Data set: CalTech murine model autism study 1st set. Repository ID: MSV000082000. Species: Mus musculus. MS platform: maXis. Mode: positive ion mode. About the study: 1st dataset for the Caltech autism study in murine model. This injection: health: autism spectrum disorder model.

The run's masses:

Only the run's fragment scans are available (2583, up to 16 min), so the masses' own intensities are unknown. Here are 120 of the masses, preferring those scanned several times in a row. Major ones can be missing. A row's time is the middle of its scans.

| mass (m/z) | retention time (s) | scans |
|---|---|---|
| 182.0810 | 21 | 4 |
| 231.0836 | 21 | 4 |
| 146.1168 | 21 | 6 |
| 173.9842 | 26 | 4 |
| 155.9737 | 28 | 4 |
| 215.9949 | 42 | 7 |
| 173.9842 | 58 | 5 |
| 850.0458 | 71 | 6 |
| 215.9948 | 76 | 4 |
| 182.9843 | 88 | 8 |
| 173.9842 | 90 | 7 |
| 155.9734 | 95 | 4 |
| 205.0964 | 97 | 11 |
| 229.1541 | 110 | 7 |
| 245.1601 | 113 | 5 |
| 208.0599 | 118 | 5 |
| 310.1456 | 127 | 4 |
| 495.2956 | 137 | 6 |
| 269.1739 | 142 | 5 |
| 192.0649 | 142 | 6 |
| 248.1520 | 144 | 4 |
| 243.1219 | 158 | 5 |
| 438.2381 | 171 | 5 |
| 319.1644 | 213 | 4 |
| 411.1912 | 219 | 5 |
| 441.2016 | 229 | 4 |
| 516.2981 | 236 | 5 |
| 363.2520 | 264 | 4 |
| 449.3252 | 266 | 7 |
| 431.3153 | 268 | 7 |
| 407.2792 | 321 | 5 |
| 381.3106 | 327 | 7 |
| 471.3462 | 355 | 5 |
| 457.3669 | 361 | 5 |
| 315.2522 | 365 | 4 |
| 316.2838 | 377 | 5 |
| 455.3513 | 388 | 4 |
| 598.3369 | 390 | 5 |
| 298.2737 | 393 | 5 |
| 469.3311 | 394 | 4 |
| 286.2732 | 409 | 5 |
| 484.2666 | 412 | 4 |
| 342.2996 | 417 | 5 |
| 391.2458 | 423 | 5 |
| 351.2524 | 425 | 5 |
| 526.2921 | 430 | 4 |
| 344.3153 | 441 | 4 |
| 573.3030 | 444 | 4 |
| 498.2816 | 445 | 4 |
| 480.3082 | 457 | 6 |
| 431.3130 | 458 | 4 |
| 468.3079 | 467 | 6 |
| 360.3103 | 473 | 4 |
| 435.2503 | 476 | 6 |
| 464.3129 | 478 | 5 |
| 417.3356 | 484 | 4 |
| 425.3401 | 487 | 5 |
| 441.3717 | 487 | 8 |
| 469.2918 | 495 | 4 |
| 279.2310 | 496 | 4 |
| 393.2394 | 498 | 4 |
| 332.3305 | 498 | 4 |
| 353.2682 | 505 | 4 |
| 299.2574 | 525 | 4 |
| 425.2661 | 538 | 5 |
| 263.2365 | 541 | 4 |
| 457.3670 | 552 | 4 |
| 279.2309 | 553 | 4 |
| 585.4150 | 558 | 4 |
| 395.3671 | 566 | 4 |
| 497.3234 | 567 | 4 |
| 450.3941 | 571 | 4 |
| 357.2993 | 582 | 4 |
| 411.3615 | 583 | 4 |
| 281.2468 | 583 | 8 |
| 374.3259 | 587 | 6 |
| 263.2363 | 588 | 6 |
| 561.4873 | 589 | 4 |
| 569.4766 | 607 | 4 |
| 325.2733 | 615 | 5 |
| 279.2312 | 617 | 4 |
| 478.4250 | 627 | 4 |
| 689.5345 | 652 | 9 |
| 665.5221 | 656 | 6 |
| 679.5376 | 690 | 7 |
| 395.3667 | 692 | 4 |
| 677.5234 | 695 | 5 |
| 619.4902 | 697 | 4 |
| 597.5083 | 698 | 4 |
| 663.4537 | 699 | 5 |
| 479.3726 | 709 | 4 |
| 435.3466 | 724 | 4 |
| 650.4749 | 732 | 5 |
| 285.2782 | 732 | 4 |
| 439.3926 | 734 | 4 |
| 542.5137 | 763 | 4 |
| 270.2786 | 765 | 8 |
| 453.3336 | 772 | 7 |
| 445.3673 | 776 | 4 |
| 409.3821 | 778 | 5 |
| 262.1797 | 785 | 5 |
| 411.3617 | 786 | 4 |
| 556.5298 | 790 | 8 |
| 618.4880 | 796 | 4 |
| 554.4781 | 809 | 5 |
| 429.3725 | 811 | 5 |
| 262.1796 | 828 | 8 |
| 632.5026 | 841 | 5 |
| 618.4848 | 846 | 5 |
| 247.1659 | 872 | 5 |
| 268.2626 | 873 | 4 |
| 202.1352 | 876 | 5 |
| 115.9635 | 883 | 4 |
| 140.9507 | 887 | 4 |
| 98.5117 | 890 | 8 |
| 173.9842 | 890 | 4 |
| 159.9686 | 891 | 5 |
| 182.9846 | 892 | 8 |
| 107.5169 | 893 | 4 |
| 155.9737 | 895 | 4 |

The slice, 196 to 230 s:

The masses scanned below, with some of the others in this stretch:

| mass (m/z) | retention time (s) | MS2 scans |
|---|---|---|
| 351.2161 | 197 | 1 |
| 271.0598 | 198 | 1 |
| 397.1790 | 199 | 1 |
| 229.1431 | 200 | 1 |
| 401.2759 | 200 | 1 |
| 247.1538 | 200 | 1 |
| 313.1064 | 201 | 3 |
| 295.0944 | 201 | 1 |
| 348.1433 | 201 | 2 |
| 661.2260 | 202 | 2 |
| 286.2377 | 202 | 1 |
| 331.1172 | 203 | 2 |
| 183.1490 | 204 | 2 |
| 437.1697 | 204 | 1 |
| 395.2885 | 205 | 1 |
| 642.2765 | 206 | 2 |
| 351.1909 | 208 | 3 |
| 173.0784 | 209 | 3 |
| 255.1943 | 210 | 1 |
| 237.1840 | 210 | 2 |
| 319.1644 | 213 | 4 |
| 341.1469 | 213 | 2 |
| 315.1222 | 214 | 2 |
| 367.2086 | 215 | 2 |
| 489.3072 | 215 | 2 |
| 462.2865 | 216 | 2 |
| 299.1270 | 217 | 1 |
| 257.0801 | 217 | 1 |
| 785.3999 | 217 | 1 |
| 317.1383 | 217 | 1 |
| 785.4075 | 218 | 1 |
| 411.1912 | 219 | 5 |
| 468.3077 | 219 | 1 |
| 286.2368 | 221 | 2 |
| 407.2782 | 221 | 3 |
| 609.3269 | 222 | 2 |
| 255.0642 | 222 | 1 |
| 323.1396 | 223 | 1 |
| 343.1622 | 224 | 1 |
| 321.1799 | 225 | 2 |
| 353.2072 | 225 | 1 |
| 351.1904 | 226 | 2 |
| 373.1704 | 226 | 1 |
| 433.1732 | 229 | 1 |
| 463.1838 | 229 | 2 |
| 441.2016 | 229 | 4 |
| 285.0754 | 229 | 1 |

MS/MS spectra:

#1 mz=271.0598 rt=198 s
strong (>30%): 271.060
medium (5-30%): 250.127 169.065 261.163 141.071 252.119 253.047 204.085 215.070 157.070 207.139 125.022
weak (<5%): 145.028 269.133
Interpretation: Tentative composition C15H11O5+.

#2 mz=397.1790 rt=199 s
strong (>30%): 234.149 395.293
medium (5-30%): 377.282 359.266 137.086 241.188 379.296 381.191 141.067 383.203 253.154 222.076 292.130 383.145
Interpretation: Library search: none. Formula: undetermined.

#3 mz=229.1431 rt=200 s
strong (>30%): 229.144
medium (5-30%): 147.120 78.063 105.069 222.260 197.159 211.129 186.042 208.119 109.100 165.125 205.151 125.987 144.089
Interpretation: Tentative composition C12H21O4+.

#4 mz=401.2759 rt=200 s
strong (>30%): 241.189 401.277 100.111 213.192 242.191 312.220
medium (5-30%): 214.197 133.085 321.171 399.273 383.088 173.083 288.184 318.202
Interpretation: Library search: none. Formula: undetermined.

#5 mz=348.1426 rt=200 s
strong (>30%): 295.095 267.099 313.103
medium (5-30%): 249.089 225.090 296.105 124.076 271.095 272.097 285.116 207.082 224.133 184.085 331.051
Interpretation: The ion is C18H22NO6+. A better scan would help confirm this.

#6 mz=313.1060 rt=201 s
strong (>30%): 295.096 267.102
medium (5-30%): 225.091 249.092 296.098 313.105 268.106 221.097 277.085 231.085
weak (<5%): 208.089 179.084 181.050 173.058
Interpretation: Ion C18H17O5+, likely [M+H]+ of C18H16O5; structure open. A better scan would help confirm this.
Annotated peaks:
179.084: C14H11+ loss of C4H6O5
225.091: C15H13O2+ loss of C3H4O3
277.085: C18H13O3+ loss of 2 H2O
295.096: C18H15O4+ loss of H2O
313.105: C18H17O5+ precursor

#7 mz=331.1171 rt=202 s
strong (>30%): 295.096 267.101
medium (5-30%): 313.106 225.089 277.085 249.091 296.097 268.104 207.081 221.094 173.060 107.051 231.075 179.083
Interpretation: The ion is C18H19O6+. Another ion of the same compound would help confirm this.
Annotated peaks:
173.060: C11H9O2+ loss of C7H10O4
249.091: C17H13O2+
267.101: C17H15O3+ loss of CH2O2 + H2O
277.085: C18H13O3+ loss of 3 H2O
295.096: C18H15O4+ loss of 2 H2O
313.106: C18H17O5+ loss of H2O

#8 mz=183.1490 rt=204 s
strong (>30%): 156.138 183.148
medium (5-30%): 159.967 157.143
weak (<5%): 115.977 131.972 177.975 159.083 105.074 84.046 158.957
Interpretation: Ion C10H19N2O+, likely [M+H]+ of C10H18N2O; structure open.
Annotated peaks:
156.138: C9H18NO+ loss of HCN
183.148: C10H19N2O+ precursor

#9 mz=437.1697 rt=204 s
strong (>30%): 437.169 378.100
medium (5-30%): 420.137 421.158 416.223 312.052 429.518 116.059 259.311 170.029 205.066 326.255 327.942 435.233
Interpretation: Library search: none. Formula: undetermined.

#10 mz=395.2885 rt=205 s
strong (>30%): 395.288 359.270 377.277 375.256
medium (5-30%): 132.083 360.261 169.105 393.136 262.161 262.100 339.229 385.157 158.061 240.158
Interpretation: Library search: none. Formula: undetermined. Losses from the precursor: H2O to 377.277.

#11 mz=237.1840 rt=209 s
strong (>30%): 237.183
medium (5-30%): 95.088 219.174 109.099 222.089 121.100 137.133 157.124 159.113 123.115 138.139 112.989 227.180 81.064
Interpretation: Tentative composition C15H25O2+.

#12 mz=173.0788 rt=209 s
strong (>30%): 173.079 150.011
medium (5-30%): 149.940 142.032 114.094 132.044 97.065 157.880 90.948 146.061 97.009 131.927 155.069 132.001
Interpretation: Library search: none. Formula: undetermined. Losses from the precursor: H2O to 155.069. Fragments with one fitting formula: 97.065 C6H9O+.

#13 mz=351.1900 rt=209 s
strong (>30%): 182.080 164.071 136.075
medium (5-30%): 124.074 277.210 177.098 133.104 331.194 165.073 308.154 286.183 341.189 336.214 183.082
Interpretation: Tentative composition C18H27N2O5+. A better scan would help confirm this.

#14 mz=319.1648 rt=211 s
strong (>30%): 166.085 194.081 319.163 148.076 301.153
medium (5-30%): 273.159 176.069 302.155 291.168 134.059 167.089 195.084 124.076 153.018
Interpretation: Ion C17H23N2O4+, likely [M+H]+ of C17H22N2O4; structure open.
Annotated peaks:
124.076: C7H10NO+ loss of C10H13NO3
134.059: C8H8NO+ loss of C9H15NO3
153.018: C7H5O4+ loss of C10H18N2
166.085: C9H12NO2+ loss of C8H11NO2
176.069: C10H10NO2+ loss of C7H13NO2
194.081: C10H12NO3+ loss of C7H11NO
273.159: C16H21N2O2+ loss of CH2O2
301.153: C17H21N2O3+ loss of H2O
319.163: C17H23N2O4+ precursor

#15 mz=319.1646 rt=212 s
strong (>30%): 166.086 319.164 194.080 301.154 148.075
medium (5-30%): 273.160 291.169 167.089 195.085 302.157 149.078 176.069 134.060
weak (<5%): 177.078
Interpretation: Ion C17H23N2O4+, likely [M+H]+ of C17H22N2O4; structure open.
Annotated peaks:
134.060: C8H8NO+ loss of C9H15NO3
148.075: C9H10NO+ loss of C8H13NO3
166.086: C9H12NO2+ loss of C8H11NO2
176.069: C10H10NO2+ loss of C7H13NO2
194.080: C10H12NO3+ loss of C7H11NO
291.169: C16H23N2O3+ loss of CO
301.154: C17H21N2O3+ loss of H2O
319.164: C17H23N2O4+ precursor

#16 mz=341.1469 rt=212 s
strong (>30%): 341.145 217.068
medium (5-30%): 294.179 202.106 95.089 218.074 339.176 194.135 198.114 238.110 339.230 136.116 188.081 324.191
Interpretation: Elutes with scan 14, and together they fit one molecule, C17H22N2O4, as [M+H]+ there and [M+Na]+ here. So this ion is probably C17H22N2NaO4+.

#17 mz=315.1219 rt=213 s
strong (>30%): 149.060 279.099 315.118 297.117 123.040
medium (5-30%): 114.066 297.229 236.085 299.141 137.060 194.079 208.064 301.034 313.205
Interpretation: Tentative composition C18H19O5+. Much of the strong signal is not assigned to this ion.

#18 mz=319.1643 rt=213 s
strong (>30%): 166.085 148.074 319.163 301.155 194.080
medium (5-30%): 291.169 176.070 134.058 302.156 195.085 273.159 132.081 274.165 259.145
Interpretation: Ion C17H23N2O4+, likely [M+H]+ of C17H22N2O4; structure open.
Annotated peaks:
132.081: C9H10N+ loss of C8H13NO4
134.058: C8H8NO+ loss of C9H15NO3
166.085: C9H12NO2+ loss of C8H11NO2
176.070: C10H10NO2+ loss of C7H13NO2
194.080: C10H12NO3+ loss of C7H11NO
273.159: C16H21N2O2+ loss of CH2O2
291.169: C16H23N2O3+ loss of CO
319.163: C17H23N2O4+ precursor

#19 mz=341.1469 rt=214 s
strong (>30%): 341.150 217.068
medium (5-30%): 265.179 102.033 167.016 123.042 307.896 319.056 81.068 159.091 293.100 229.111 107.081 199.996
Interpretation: Comes out with scan 14, and the two masses fit one molecule, C17H22N2O4, as [M+H]+ there and [M+Na]+ here. From this scan alone: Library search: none. Formula: undetermined. Fragments with one fitting formula: 159.091 C10H11N2+, 107.081 C3H11N2O2+, 102.033 C7H4N+. Possible markers: 159.091 (tryptophan immonium).

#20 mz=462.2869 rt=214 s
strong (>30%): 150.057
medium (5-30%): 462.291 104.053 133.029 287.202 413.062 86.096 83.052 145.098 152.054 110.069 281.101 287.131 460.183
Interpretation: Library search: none. Formula: undetermined. Fragments with one fitting formula: 86.096 C5H12N+.

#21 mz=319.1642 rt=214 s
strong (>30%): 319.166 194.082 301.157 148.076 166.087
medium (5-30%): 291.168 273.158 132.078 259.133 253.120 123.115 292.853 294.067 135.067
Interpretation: The ion is C17H23N2O4+. A better scan would help confirm this.

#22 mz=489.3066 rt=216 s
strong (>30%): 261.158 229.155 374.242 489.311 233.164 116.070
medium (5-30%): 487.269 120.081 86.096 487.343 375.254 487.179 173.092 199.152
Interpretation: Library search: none. Formula: undetermined. Fragments with one fitting formula: 116.070 C5H10NO2+, 86.096 C5H12N+. Possible markers: 86.096 (leucine or isoleucine immonium).

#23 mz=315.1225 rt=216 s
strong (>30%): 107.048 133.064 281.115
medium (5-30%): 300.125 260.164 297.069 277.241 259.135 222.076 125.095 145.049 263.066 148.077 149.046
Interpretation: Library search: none. Formula: undetermined. Fragments with one fitting formula: 107.048 C7H7O+.

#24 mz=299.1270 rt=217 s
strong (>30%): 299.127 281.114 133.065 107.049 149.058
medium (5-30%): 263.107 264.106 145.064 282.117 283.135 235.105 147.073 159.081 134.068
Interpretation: [M+H]+ of C18H18O4; best candidate, uncertain: Enterolactone, O=C1OCC(Cc2cccc(O)c2)C1Cc1cccc(O)c1.

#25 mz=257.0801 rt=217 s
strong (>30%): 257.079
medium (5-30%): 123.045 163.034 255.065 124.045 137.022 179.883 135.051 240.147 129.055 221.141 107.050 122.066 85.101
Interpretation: Tentative composition C15H13O4+.

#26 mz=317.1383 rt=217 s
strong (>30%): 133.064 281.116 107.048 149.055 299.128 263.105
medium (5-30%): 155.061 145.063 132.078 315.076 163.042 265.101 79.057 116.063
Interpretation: Ion C18H21O5+, likely [M+H]+ of C18H20O5; structure open.

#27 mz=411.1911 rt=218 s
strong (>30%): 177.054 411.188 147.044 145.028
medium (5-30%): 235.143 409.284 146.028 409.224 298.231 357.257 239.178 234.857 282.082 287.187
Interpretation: Ion C23H27N2O5+, likely [M+H]+ of C23H26N2O5; structure open. Likely class: Cinnamic acids and derivatives.
Chance of each structure for C23H26N2O5 [M+H]+:
COc1cc(C=CC(=O)NCCCCNC(=O)C=Cc2ccc(O)cc2)ccc1O: 38%
Coumaroyl feruloylputrescine, COc1cc(C=CC(=O)N(CCCCN)C(=O)C=Cc2ccc(O)cc2)ccc1O: 4%
other: 58%
Annotated peaks:
145.028: C9H5O2+
177.054: C10H9O3+
235.143: C13H19N2O2+ loss of C10H8O3
239.178: C18H23+ loss of C5H4N2O5
411.188: C23H27N2O5+ precursor

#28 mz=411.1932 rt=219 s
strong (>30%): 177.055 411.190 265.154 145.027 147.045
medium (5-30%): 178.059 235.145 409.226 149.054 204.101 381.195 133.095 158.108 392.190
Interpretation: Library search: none. Formula: undetermined.

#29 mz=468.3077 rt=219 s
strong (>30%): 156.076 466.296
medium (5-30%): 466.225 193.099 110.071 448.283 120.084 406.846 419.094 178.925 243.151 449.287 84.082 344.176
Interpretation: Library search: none. Formula: undetermined. Fragments with one fitting formula: 156.076 C6H10N3O2+, 110.071 C5H8N3+. Possible markers: 110.071 (histidine immonium).

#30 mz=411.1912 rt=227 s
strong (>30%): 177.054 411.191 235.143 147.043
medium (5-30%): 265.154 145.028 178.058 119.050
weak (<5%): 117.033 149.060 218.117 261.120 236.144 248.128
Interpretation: Likely COc1cc(C=CC(=O)NCCCCNC(=O)C=Cc2ccc(O)cc2)ccc1O (C23H26N2O5, [M+H]+). Likely class: Cinnamic acids and derivatives.
Chance of each structure for C23H26N2O5 [M+H]+:
COc1cc(C=CC(=O)NCCCCNC(=O)C=Cc2ccc(O)cc2)ccc1O: 73%
Coumaroyl feruloylputrescine, COc1cc(C=CC(=O)N(CCCCN)C(=O)C=Cc2ccc(O)cc2)ccc1O: 4%
other: 23%
Annotated peaks:
117.033: C8H5O+
119.050: C8H7O+ (*C=Cc1ccc(O)cc1)
145.028: C9H5O2+
147.043: C9H7O2+ coumaroyl acylium
149.060: C9H9O2+
177.054: C10H9O3+ feruloyl acylium
235.143: C13H19N2O2+ (*NCCCCNC(=O)C=Cc1ccc(O)cc1)
265.154: C14H21N2O3+ loss of C9H6O2
411.191: C23H27N2O5+ precursor

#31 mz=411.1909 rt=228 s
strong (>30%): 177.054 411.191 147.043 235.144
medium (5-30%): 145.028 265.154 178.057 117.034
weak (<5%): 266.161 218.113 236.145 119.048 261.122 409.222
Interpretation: Likely COc1cc(C=CC(=O)NCCCCNC(=O)C=Cc2ccc(O)cc2)ccc1O (C23H26N2O5, [M+H]+).
Chance of each structure for C23H26N2O5 [M+H]+:
COc1cc(C=CC(=O)NCCCCNC(=O)C=Cc2ccc(O)cc2)ccc1O: 70%
Coumaroyl feruloylputrescine, COc1cc(C=CC(=O)N(CCCCN)C(=O)C=Cc2ccc(O)cc2)ccc1O: 4%
other: 26%
Annotated peaks:
117.034: C8H5O+
119.048: C8H7O+ (*C=Cc1ccc(O)cc1)
145.028: C9H5O2+
147.043: C9H7O2+ coumaroyl acylium
177.054: C10H9O3+ feruloyl acylium
235.144: C13H19N2O2+ (*NCCCCNC(=O)C=Cc1ccc(O)cc1)
265.154: C14H21N2O3+ loss of C9H6O2
411.191: C23H27N2O5+ precursor

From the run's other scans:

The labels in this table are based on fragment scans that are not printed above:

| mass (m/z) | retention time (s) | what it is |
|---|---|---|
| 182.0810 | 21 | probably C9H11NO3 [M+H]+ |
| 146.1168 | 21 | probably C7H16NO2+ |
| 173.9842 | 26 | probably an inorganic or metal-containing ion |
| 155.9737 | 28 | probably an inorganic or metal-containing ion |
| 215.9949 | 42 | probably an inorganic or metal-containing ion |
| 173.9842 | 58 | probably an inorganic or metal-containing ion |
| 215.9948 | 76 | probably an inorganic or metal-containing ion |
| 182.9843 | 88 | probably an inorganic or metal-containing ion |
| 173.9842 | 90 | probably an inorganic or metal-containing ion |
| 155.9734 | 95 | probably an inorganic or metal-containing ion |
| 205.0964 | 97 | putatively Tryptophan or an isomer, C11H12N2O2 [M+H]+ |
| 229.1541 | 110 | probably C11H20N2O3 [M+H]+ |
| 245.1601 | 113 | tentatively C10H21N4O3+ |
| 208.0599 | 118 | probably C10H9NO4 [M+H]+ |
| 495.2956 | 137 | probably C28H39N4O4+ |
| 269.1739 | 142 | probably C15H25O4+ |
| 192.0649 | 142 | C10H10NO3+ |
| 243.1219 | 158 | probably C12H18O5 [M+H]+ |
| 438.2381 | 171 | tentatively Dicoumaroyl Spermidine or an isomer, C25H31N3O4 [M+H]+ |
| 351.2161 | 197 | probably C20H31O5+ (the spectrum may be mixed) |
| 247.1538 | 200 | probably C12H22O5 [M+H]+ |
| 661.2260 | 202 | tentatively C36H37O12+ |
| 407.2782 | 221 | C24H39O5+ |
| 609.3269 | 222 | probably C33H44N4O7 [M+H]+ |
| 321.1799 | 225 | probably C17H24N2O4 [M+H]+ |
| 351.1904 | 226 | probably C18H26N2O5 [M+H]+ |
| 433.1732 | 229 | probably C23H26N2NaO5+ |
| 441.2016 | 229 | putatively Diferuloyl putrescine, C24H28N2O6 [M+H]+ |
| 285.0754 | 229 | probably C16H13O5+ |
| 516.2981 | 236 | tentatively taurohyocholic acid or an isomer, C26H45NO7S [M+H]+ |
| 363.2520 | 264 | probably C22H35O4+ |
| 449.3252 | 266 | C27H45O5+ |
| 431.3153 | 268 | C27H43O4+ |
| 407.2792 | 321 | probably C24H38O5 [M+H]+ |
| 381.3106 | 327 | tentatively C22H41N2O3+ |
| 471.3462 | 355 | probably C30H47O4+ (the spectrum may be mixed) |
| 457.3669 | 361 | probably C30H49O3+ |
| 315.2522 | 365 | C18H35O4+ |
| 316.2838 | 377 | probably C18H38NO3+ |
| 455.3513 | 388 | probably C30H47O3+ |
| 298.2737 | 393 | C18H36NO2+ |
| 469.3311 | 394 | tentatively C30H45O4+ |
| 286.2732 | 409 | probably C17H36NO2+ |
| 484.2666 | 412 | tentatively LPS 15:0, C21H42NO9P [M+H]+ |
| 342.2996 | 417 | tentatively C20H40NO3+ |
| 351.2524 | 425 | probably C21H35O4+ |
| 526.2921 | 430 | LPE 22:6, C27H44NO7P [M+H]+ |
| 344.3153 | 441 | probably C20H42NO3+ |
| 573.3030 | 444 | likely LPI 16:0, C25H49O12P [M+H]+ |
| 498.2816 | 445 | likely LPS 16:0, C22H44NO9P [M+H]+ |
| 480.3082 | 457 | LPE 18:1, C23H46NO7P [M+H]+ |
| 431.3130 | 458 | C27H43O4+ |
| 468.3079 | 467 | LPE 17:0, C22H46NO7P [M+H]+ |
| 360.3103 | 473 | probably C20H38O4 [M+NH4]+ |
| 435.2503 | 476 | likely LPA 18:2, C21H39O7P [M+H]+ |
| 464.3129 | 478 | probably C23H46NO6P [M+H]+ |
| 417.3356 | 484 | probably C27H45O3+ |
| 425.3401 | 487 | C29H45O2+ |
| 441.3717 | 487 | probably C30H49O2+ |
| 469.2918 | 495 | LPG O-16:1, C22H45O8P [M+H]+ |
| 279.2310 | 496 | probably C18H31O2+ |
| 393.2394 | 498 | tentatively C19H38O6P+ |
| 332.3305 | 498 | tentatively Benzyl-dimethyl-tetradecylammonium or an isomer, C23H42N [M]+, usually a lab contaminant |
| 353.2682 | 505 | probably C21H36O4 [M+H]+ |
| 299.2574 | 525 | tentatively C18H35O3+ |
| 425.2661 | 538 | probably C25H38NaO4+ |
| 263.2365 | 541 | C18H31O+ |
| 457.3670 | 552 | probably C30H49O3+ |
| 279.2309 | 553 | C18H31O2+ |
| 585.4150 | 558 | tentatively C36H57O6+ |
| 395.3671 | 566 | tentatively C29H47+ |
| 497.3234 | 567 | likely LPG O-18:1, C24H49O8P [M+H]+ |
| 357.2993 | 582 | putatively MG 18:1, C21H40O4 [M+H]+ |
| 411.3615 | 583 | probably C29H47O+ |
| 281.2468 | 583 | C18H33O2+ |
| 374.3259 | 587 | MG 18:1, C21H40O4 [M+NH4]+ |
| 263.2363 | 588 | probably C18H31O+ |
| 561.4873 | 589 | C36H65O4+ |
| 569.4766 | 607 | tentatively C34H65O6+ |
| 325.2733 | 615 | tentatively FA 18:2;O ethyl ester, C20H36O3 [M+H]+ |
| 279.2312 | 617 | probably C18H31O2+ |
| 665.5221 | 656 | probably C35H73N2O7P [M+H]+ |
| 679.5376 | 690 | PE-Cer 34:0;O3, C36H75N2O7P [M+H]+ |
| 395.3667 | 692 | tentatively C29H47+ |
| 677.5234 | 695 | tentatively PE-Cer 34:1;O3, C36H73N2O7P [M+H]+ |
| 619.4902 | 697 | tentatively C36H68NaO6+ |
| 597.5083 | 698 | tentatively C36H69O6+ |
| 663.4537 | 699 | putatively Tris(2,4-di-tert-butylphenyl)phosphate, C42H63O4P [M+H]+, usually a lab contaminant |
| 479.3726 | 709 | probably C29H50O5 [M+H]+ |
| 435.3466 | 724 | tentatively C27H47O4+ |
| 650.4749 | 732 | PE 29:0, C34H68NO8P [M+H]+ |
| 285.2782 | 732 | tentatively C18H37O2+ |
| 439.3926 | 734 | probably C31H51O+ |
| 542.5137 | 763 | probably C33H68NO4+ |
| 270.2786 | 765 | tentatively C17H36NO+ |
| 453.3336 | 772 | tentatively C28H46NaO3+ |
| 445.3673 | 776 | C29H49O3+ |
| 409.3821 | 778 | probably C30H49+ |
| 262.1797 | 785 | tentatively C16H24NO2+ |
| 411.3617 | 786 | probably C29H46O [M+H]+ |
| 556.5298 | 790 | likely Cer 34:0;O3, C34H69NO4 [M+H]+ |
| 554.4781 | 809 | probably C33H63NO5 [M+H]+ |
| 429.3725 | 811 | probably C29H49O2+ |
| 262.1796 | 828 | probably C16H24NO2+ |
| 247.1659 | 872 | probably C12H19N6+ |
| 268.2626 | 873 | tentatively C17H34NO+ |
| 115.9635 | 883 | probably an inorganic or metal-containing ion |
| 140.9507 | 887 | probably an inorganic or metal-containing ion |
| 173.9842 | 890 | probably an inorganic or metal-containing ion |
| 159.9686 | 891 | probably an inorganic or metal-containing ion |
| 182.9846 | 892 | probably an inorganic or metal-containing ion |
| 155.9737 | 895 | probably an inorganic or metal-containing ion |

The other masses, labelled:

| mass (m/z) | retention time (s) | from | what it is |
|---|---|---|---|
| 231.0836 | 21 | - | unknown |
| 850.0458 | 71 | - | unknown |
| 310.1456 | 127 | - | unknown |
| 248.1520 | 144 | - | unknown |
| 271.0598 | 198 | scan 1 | tentatively C15H11O5+ |
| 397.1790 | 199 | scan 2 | unknown |
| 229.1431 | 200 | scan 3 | tentatively C12H21O4+ |
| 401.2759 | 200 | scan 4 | unknown |
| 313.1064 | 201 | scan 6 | probably C18H16O5 [M+H]+ |
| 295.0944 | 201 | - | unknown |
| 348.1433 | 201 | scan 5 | probably C18H22NO6+ |
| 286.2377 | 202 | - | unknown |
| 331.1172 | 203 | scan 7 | probably C18H19O6+ |
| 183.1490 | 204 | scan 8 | probably C10H18N2O [M+H]+ |
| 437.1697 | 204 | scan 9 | unknown |
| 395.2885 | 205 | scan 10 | unknown |
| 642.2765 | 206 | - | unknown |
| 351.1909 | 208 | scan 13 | tentatively C18H27N2O5+ |
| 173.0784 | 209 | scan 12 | unknown |
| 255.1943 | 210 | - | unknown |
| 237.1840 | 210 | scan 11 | tentatively C15H25O2+ |
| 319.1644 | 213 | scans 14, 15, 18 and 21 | probably C17H22N2O4 [M+H]+ |
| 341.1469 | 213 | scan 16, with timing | probably [M+Na]+ of the molecule that gives 319.1644 (C17H22N2O4) |
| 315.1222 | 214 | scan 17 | tentatively C18H19O5+ (the spectrum may be mixed) |
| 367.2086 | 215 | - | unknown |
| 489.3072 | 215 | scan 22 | unknown |
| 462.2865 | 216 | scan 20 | unknown |
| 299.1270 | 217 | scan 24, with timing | tentatively Enterolactone, C18H18O4 [M+H]+, though it may just be [M+H-H2O]+ of the molecule that gives 317.1383 (C18H20O5) |
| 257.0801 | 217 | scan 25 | tentatively C15H13O4+ |
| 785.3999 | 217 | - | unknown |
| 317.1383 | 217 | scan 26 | probably C18H20O5 [M+H]+ |
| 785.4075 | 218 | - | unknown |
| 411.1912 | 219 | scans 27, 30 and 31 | likely COc1cc(C=CC(=O)NCCCCNC(=O)C=Cc2ccc(O)cc2)ccc1O, C23H26N2O5 [M+H]+ |
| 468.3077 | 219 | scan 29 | unknown |
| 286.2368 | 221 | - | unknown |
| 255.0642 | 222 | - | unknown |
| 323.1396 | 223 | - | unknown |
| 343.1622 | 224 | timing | probably [M+Na]+ of the molecule that gives 321.1799 (C17H24N2O4) |
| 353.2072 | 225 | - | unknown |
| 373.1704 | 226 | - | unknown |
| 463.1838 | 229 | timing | probably [M+Na]+ of the molecule that gives 441.2016 (putatively Diferuloyl putrescine) |
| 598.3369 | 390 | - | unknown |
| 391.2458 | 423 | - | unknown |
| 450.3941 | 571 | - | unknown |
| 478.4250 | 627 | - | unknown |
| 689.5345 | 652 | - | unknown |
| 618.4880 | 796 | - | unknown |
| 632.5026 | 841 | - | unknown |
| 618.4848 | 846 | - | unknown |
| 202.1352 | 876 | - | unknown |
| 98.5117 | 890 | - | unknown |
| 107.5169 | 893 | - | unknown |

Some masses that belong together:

- At 213 s, 2 masses probably come from one molecule, C17H22N2O4: 319.1644 [M+H]+ and 341.1469 [M+Na]+.
- At 225 s, 2 masses probably come from one molecule, C17H24N2O4: 321.1799 [M+H]+ and 343.1622 [M+Na]+.
- At 229 s, 2 masses probably come from one molecule, putatively Diferuloyl putrescine (C24H28N2O6): 441.2016 [M+H]+ and 463.1838 [M+Na]+.